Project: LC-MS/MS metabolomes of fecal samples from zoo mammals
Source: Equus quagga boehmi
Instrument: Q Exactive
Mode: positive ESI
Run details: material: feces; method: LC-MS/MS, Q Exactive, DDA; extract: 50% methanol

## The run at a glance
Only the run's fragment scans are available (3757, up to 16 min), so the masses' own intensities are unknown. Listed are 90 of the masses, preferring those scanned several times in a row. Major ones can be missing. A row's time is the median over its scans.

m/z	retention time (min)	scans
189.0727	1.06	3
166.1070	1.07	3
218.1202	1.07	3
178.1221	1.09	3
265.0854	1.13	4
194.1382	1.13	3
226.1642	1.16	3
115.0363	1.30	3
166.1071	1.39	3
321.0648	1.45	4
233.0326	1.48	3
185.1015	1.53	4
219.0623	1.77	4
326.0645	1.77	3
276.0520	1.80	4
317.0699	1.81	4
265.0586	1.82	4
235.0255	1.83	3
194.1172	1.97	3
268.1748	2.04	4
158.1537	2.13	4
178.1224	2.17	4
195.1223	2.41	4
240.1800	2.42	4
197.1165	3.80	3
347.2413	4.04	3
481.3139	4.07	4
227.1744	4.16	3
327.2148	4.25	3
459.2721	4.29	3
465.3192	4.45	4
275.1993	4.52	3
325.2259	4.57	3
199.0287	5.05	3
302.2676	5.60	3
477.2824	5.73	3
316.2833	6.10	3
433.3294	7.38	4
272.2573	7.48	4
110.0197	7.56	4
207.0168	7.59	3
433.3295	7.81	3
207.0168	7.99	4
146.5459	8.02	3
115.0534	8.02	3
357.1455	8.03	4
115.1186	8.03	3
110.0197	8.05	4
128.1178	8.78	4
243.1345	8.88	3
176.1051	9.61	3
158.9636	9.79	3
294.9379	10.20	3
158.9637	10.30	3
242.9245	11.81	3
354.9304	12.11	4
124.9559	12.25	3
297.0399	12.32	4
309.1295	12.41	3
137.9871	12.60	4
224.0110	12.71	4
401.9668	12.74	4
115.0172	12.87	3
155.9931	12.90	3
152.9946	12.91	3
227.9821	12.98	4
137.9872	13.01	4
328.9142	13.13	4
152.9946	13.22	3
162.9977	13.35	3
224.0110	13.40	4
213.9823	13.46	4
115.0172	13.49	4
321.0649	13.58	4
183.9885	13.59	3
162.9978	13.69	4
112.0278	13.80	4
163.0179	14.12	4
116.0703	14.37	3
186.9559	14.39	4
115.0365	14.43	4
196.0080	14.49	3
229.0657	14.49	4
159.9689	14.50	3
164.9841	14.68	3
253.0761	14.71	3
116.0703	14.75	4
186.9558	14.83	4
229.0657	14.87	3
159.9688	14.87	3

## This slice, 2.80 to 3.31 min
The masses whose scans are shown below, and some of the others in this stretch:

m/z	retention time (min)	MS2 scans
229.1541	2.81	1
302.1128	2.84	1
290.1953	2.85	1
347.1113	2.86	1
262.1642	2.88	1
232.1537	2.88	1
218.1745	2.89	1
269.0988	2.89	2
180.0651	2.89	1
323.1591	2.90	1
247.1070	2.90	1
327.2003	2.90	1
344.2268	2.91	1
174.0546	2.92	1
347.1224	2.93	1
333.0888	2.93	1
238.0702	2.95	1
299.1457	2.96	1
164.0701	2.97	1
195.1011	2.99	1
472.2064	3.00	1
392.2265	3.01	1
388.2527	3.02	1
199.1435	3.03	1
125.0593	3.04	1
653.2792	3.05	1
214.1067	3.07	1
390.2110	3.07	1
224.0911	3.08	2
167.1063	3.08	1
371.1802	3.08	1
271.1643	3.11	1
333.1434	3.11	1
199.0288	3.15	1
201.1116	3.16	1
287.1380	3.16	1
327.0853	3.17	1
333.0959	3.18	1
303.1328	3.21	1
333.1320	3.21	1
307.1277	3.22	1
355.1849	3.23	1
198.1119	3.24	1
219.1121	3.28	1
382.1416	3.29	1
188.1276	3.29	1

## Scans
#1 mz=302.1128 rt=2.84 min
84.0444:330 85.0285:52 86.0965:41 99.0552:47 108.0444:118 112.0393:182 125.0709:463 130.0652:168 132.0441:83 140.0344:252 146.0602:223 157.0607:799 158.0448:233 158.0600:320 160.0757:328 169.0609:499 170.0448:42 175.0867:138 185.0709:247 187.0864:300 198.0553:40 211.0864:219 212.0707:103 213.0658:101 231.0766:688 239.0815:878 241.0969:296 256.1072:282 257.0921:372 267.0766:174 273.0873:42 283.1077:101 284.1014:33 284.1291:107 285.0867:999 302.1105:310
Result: The ion is C15H16N3O4+. (p = 0.99).
Annotated peaks:
84.0444 C4H6NO+
85.0285 C4H5O2+
99.0552 C4H7N2O+
108.0444 C6H6NO+
112.0393 C5H6NO2+
125.0709 C6H9N2O+
130.0652 C9H8N+
132.0441 C8H6NO+
140.0344 C6H6NO3+
146.0602 C9H8NO+
157.0607 C6H9N2O3+
158.0448 C6H8NO4+
158.0600 C10H8NO+
160.0757 C10H10NO+
169.0609 C7H9N2O3+
170.0448 C7H8NO4+
175.0867 C10H11N2O+
185.0709 C11H9N2O+
187.0864 C11H11N2O+
198.0553 C12H8NO2+
211.0864 C13H11N2O+ (loss of C2H5NO3)
212.0707 C13H10NO2+ (loss of C2H6N2O2)
213.0658 C12H9N2O2+ (loss of C3H7NO2)
231.0766 C12H11N2O3+ (loss of C3H5NO)
239.0815 C14H11N2O2+ (loss of CH5NO2)
241.0969 C14H13N2O2+ (loss of CH3NO2)
256.1072 C14H14N3O2+ (loss of CH2O2)
257.0921 C14H13N2O3+ (loss of CH3NO)
267.0766 C15H11N2O3+ (loss of H2O + NH3)
273.0873 C14H13N2O4+ (loss of CH3N)
285.0867 C15H13N2O4+ (loss of NH3)
302.1105 C15H16N3O4+ (precursor)

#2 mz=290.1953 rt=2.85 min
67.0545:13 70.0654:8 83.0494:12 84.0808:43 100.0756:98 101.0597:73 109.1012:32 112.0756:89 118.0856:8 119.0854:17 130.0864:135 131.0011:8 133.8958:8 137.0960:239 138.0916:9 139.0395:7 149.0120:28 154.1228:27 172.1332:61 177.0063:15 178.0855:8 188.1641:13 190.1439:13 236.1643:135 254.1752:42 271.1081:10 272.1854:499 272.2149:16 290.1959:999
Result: Likely formula C14H27NO5 ([M+H]+, ion C14H28NO5+). (p = 0.99).
Annotated peaks:
84.0808 C5H10N+
100.0756 C5H10NO+
101.0597 C5H9O2+
109.1012 C8H13+
112.0756 C6H10NO+
130.0864 C6H12NO2+
137.0960 C9H13O+
154.1228 C9H16NO+
172.1332 C9H18NO2+
236.1643 C14H22NO2+ (loss of 3 H2O)
254.1752 C14H24NO3+ (loss of 2 H2O)
272.1854 C14H26NO4+ (loss of H2O)
290.1959 C14H28NO5+ (precursor)

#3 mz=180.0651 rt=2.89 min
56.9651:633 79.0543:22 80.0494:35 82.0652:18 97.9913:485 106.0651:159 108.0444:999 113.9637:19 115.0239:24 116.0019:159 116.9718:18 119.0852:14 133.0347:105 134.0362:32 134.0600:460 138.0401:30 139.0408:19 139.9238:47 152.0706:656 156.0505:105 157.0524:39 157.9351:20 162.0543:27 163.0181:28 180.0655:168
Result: The ion is C9H10NO3+. (p = 0.93).
Annotated peaks:
106.0651 C7H8N+ (loss of C2H2O3)
108.0444 C6H6NO+ (loss of C3H4O2)
134.0600 C8H8NO+ (loss of CH2O2)
152.0706 C8H10NO2+ (loss of CO)
180.0655 C9H10NO3+ (precursor)

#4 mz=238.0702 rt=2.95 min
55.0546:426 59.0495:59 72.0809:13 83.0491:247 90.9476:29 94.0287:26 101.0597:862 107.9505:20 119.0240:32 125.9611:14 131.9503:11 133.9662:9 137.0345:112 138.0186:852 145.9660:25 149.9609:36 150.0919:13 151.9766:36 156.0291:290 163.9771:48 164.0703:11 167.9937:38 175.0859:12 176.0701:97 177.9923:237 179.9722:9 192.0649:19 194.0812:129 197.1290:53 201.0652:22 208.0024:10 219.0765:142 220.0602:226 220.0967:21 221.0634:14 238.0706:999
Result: Ion formula probably C11H12NO5+. (p = 0.81).
Annotated peaks:
55.0546 C4H7+
59.0495 C3H7O+
83.0491 C5H7O+
101.0597 C5H9O2+
138.0186 C6H4NO3+
156.0291 C6H6NO4+ (loss of C5H6O)
176.0701 C10H10NO2+ (loss of CH2O3)
194.0812 C10H12NO3+ (loss of CO2)
220.0602 C11H10NO4+ (loss of H2O)
238.0706 C11H12NO5+ (precursor)

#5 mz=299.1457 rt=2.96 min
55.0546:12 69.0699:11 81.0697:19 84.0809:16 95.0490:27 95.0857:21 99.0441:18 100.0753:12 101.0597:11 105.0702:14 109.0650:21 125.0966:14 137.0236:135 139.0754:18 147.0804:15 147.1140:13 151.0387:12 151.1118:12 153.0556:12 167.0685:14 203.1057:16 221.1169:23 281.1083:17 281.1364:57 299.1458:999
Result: Losses from the precursor: H2O to 281.1364. Fragments with one fitting formula: 125.0966 C8H13O+, 109.0650 C7H9O+, 105.0702 C8H9+, 101.0597 C5H9O2+, 99.0441 C5H7O2+, 95.0857 C7H11+, 95.0490 C6H7O+, 84.0809 C5H10N+, 81.0697 C6H9+, 69.0699 C5H9+, 55.0546 C4H7+. Formula: undetermined. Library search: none.

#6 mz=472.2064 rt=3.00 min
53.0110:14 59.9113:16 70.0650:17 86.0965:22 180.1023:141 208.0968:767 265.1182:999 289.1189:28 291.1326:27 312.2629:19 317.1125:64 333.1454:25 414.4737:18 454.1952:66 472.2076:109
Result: The ion is C24H30N3O7+. (p = 0.94).
Annotated peaks:
180.1023 C10H14NO2+
208.0968 C11H14NO3+
265.1182 C13H17N2O4+
317.1125 C16H17N2O5+
472.2076 C24H30N3O7+ (precursor)

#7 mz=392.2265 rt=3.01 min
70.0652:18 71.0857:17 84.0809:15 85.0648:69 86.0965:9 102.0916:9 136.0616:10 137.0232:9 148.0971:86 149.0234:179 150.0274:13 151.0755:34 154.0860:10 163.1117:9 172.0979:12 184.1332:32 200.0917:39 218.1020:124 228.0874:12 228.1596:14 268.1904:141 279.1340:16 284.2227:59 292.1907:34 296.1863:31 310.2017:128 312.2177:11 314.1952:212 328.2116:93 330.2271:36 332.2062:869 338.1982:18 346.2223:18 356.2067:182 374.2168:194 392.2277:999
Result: Likely formula C18H33NO8 ([M+H]+, ion C18H34NO8+). (p = 0.94).
Annotated peaks:
85.0648 C5H9O+
148.0971 C6H14NO3+
149.0234 C8H5O3+
200.0917 C9H14NO4+
218.1020 C9H16NO5+
268.1904 C15H26NO3+
284.2227 C16H30NO3+
310.2017 C17H28NO4+
314.1952 C16H28NO5+ (loss of C2H6O3)
328.2116 C17H30NO5+ (loss of CH2O2 + H2O)
330.2271 C17H32NO5+ (loss of CH2O3)
332.2062 C16H30NO6+ (loss of C2H4O2)
356.2067 C18H30NO6+ (loss of 2 H2O)
374.2168 C18H32NO7+ (loss of H2O)
392.2277 C18H34NO8+ (precursor)

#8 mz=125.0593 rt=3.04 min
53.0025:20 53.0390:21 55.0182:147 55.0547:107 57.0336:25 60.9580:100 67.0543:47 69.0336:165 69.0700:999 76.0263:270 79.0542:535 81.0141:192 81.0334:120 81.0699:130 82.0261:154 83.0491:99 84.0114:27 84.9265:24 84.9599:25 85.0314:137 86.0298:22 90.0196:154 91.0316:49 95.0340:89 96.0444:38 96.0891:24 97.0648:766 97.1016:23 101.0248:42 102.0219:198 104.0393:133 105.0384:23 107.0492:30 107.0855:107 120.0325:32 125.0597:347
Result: The ion is C7H9O2+. (p = 1.00).
Annotated peaks:
55.0182 C3H3O+ (loss of C4H6O)
55.0547 C4H7+ (loss of C3H2O2)
67.0543 C5H7+ (loss of C2H2O2)
69.0336 C4H5O+ (loss of C3H4O)
69.0700 C5H9+ (loss of C2O2)
79.0542 C6H7+ (loss of CH2O2)
81.0334 C5H5O+ (loss of C2H4O)
81.0699 C6H9+ (loss of CO2)
83.0491 C5H7O+ (loss of C2H2O)
97.0648 C6H9O+ (loss of CO)
125.0597 C7H9O2+ (precursor)

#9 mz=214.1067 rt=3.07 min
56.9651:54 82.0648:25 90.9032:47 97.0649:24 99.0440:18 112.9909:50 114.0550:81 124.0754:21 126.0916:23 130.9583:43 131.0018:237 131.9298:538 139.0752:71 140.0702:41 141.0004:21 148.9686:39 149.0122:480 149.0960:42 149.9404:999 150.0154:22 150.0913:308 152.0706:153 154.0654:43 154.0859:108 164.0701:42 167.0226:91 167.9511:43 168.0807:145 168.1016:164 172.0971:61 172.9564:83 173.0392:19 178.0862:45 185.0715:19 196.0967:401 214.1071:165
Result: Ion formula probably C10H16NO4+. Much of the strong signal is not assigned to this ion.

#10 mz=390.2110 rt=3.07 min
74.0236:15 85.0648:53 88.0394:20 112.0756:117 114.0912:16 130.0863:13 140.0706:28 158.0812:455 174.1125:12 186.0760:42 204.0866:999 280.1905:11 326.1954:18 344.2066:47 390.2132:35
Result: The ion is C18H32NO8+. (p = 0.99). Class: Carboxylic acids and derivatives.
Annotated peaks:
85.0648 C5H9O+
112.0756 C6H10NO+
158.0812 C7H12NO3+
186.0760 C8H12NO4+
204.0866 C8H14NO5+
344.2066 C17H30NO6+ (loss of CH2O2)
390.2132 C18H32NO8+ (precursor)

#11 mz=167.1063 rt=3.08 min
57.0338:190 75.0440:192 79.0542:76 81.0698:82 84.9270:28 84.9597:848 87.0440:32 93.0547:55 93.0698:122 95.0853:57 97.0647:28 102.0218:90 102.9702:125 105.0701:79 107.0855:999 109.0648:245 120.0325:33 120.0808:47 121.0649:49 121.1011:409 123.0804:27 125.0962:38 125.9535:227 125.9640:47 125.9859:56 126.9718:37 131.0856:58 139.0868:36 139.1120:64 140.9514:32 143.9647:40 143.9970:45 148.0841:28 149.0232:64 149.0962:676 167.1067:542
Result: The ion is C10H15O2+. (p = 1.00).
Annotated peaks:
57.0338 C3H5O+
75.0440 C3H7O2+ (loss of C7H8)
79.0542 C6H7+ (loss of C4H8O2)
81.0698 C6H9+ (loss of C4H6O2)
93.0698 C7H9+ (loss of C3H6O2)
95.0853 C7H11+ (loss of C3H4O2)
105.0701 C8H9+ (loss of C2H6O2)
107.0855 C8H11+ (loss of C2H4O2)
109.0648 C7H9O+ (loss of C3H6O)
121.0649 C8H9O+ (loss of C2H6O)
121.1011 C9H13+ (loss of CH2O2)
131.0856 C10H11+ (loss of 2 H2O)
139.1120 C9H15O+ (loss of CO)
149.0962 C10H13O+ (loss of H2O)
167.1067 C10H15O2+ (precursor)

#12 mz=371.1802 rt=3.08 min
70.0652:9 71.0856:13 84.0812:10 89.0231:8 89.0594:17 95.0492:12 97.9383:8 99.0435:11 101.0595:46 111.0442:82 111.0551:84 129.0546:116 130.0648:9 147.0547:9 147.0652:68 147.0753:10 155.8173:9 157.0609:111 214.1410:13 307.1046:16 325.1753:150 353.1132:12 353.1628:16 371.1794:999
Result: Ion formula probably C17H27N2O7+. (p = 0.66).
Annotated peaks:
70.0652 C4H8N+
71.0856 C5H11+
84.0812 C5H10N+
89.0231 C3H5O3+
89.0594 C4H9O2+
95.0492 C6H7O+
99.0435 C5H7O2+
101.0595 C5H9O2+
111.0442 C6H7O2+
111.0551 C5H7N2O+
129.0546 C6H9O3+
130.0648 C9H8N+
147.0547 C8H7N2O+
147.0652 C6H11O4+
157.0609 C6H9N2O3+
307.1046 C15H17NO6+•
325.1753 C16H25N2O5+ (loss of CH2O2)
371.1794 C17H27N2O7+ (precursor)

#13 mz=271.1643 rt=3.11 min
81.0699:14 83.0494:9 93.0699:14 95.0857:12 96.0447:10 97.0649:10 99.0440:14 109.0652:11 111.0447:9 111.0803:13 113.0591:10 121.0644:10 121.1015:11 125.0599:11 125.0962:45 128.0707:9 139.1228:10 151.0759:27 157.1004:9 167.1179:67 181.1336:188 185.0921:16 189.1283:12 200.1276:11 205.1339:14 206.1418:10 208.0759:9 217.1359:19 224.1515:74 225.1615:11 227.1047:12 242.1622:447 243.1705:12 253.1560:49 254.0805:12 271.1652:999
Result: Ion formula probably C13H23N2O4+. (p = 0.58).
Annotated peaks:
125.0962 C8H13O+
151.0759 C9H11O2+
167.1179 C9H15N2O+
181.1336 C10H17N2O+ (loss of C3H6O3)
224.1515 C12H20N2O2+•
271.1652 C13H23N2O4+ (precursor)
Candidates for C13H22N2O4 [M+H]+, with the chance of each:
CC12CN3CC(C)(CN(C1)C3C(O)C(O)CO)C2=O (in silico): 0.15
other: 0.85

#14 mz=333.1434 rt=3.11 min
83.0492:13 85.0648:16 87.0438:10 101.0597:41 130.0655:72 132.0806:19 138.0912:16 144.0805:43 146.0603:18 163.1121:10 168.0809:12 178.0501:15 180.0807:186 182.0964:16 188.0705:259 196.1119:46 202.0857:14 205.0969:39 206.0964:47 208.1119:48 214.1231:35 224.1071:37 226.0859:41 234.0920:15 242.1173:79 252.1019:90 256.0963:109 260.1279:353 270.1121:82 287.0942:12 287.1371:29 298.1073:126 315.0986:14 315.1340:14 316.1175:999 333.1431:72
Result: Likely formula C17H20N2O5 ([M+H]+, ion C17H21N2O5+). (p = 0.97).
Annotated peaks:
101.0597 C5H9O2+
130.0655 C9H8N+
144.0805 C10H10N+
180.0807 C13H10N+
188.0705 C11H10NO2+
196.1119 C14H14N+
206.0964 C15H12N+
208.1119 C15H14N+
226.0859 C14H12NO2+
242.1173 C15H16NO2+ (loss of C2H5NO3)
252.1019 C16H14NO2+
256.0963 C15H14NO3+ (loss of C2H7NO2)
260.1279 C15H18NO3+ (loss of C2H3NO2)
270.1121 C16H16NO3+ (loss of CH5NO2)
298.1073 C17H16NO4+ (loss of H2O + NH3)
316.1175 C17H18NO5+ (loss of NH3)
333.1431 C17H21N2O5+ (precursor)

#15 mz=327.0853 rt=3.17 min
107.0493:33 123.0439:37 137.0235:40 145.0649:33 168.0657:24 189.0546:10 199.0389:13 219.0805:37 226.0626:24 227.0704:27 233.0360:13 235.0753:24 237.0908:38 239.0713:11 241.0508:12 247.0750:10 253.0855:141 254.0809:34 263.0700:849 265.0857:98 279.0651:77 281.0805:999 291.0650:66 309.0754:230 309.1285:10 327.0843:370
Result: Likely formula C18H14O6 ([M+H]+, ion C18H15O6+). (p = 0.75).
Annotated peaks:
253.0855 C16H13O3+ (loss of C2H2O3)
263.0700 C17H11O3+ (loss of CH2O2 + H2O)
265.0857 C17H13O3+ (loss of CH2O3)
279.0651 C17H11O4+ (loss of CH4O2)
281.0805 C17H13O4+ (loss of CH2O2)
291.0650 C18H11O4+ (loss of 2 H2O)
309.0754 C18H13O5+ (loss of H2O)
327.0843 C18H15O6+ (precursor)

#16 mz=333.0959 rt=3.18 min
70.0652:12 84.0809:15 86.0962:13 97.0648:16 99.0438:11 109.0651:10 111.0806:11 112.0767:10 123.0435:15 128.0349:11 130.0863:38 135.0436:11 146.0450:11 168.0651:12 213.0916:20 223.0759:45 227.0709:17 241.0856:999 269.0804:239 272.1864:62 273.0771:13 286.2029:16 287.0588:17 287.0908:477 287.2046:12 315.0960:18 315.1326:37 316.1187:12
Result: Likely formula C17H16O7 ([M+H]+, ion C17H17O7+). (p = 0.94).
Annotated peaks:
223.0759 C15H11O2+
241.0856 C15H13O3+ (loss of C2H4O4)
269.0804 C16H13O4+ (loss of CH2O2 + H2O)
287.0908 C16H15O5+ (loss of CH2O2)

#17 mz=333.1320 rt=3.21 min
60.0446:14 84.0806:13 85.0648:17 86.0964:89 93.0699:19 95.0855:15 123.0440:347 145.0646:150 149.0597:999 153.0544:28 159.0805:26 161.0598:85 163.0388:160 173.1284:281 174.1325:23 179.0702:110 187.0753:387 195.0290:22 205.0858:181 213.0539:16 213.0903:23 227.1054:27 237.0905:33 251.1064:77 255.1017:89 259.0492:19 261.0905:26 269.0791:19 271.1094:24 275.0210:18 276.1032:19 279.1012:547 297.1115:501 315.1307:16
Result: The ion is C18H21O6+. (p = 1.00).
Annotated peaks:
123.0440 C7H7O2+
145.0646 C10H9O+
149.0597 C9H9O2+
161.0598 C10H9O2+
163.0388 C9H7O3+
179.0702 C10H11O3+
187.0753 C12H11O2+
205.0858 C12H13O3+
251.1064 C17H15O2+
255.1017 C16H15O3+ (loss of C2H6O3)
279.1012 C18H15O3+ (loss of 3 H2O)
297.1115 C18H17O4+ (loss of 2 H2O)

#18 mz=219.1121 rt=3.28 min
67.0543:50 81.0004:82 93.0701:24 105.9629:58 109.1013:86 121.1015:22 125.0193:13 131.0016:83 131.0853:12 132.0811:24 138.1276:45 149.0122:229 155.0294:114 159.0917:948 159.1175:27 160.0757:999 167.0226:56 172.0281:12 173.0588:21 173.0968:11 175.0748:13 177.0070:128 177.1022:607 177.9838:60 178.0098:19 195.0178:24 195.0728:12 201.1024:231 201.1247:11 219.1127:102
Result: Likely formula C12H14N2O2 ([M+H]+, ion C12H15N2O2+). (p = 0.96).
Annotated peaks:
67.0543 C5H7+
109.1013 C8H13+
159.0917 C10H11N2+ (loss of C2H4O2)
160.0757 C10H10NO+ (loss of C2H5NO)
177.1022 C10H13N2O+ (loss of C2H2O)
201.1024 C12H13N2O+ (loss of H2O)
219.1127 C12H15N2O2+ (precursor)
Candidates for C12H14N2O2 [M+H]+, with the chance of each:
N-Acetylserotonin, CC(=O)NCCc1c[nH]c2ccc(O)cc12: 0.11
3a-acetoxyl-1,2,3,3a,8,8a-hexahydropyrrolo-[2,3-b]indol, CC(=O)OC12CCNC1Nc1ccccc12: 0.03
other: 0.86

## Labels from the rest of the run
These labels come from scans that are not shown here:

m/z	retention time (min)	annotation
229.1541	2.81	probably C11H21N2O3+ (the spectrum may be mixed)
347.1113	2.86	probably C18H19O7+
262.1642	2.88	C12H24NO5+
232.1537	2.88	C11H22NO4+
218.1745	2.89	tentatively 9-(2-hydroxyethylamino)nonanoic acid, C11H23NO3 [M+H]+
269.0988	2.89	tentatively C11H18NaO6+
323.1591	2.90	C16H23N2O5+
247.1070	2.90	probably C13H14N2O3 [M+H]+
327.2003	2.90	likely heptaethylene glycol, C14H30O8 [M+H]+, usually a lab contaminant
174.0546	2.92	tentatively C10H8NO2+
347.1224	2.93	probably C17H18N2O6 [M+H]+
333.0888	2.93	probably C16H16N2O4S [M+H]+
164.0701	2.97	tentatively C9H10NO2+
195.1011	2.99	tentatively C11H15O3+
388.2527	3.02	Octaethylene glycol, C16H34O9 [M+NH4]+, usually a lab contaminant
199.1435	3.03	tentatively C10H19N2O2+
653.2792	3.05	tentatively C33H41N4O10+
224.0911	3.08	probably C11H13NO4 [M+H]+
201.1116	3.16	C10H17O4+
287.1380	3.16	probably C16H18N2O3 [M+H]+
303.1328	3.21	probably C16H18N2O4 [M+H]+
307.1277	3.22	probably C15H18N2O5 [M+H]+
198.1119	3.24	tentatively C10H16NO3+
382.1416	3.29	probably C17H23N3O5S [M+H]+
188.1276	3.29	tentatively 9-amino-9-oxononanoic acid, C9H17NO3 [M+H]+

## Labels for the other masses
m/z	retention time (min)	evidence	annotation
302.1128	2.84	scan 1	C15H16N3O4+
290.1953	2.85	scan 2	probably C14H27NO5 [M+H]+
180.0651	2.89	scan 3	C9H10NO3+
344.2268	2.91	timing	probably [M+NH4]+ of the molecule that gives 327.2003 (likely heptaethylene glycol), usually a lab contaminant
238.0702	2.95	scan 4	tentatively C11H12NO5+
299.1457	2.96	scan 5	no label
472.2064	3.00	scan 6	C24H30N3O7+
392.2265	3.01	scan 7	probably C18H33NO8 [M+H]+
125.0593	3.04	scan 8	C7H9O2+
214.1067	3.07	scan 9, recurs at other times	tentatively C10H16NO4+ (the spectrum may be mixed) (perhaps background, or a peak's tail)
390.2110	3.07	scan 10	C18H32NO8+
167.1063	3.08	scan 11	C10H15O2+
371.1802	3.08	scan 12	tentatively C17H27N2O7+
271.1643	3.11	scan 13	tentatively C13H23N2O4+
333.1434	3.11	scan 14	probably C17H20N2O5 [M+H]+
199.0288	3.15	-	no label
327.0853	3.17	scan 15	probably C18H14O6 [M+H]+
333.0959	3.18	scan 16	probably C17H16O7 [M+H]+
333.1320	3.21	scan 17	C18H21O6+
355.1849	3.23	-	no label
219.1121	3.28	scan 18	probably C12H14N2O2 [M+H]+

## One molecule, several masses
- At 2.90 min, 2 masses probably come from one molecule, likely heptaethylene glycol (C14H30O8), usually a lab contaminant: 327.2003 [M+H]+ and 344.2268 [M+NH4]+.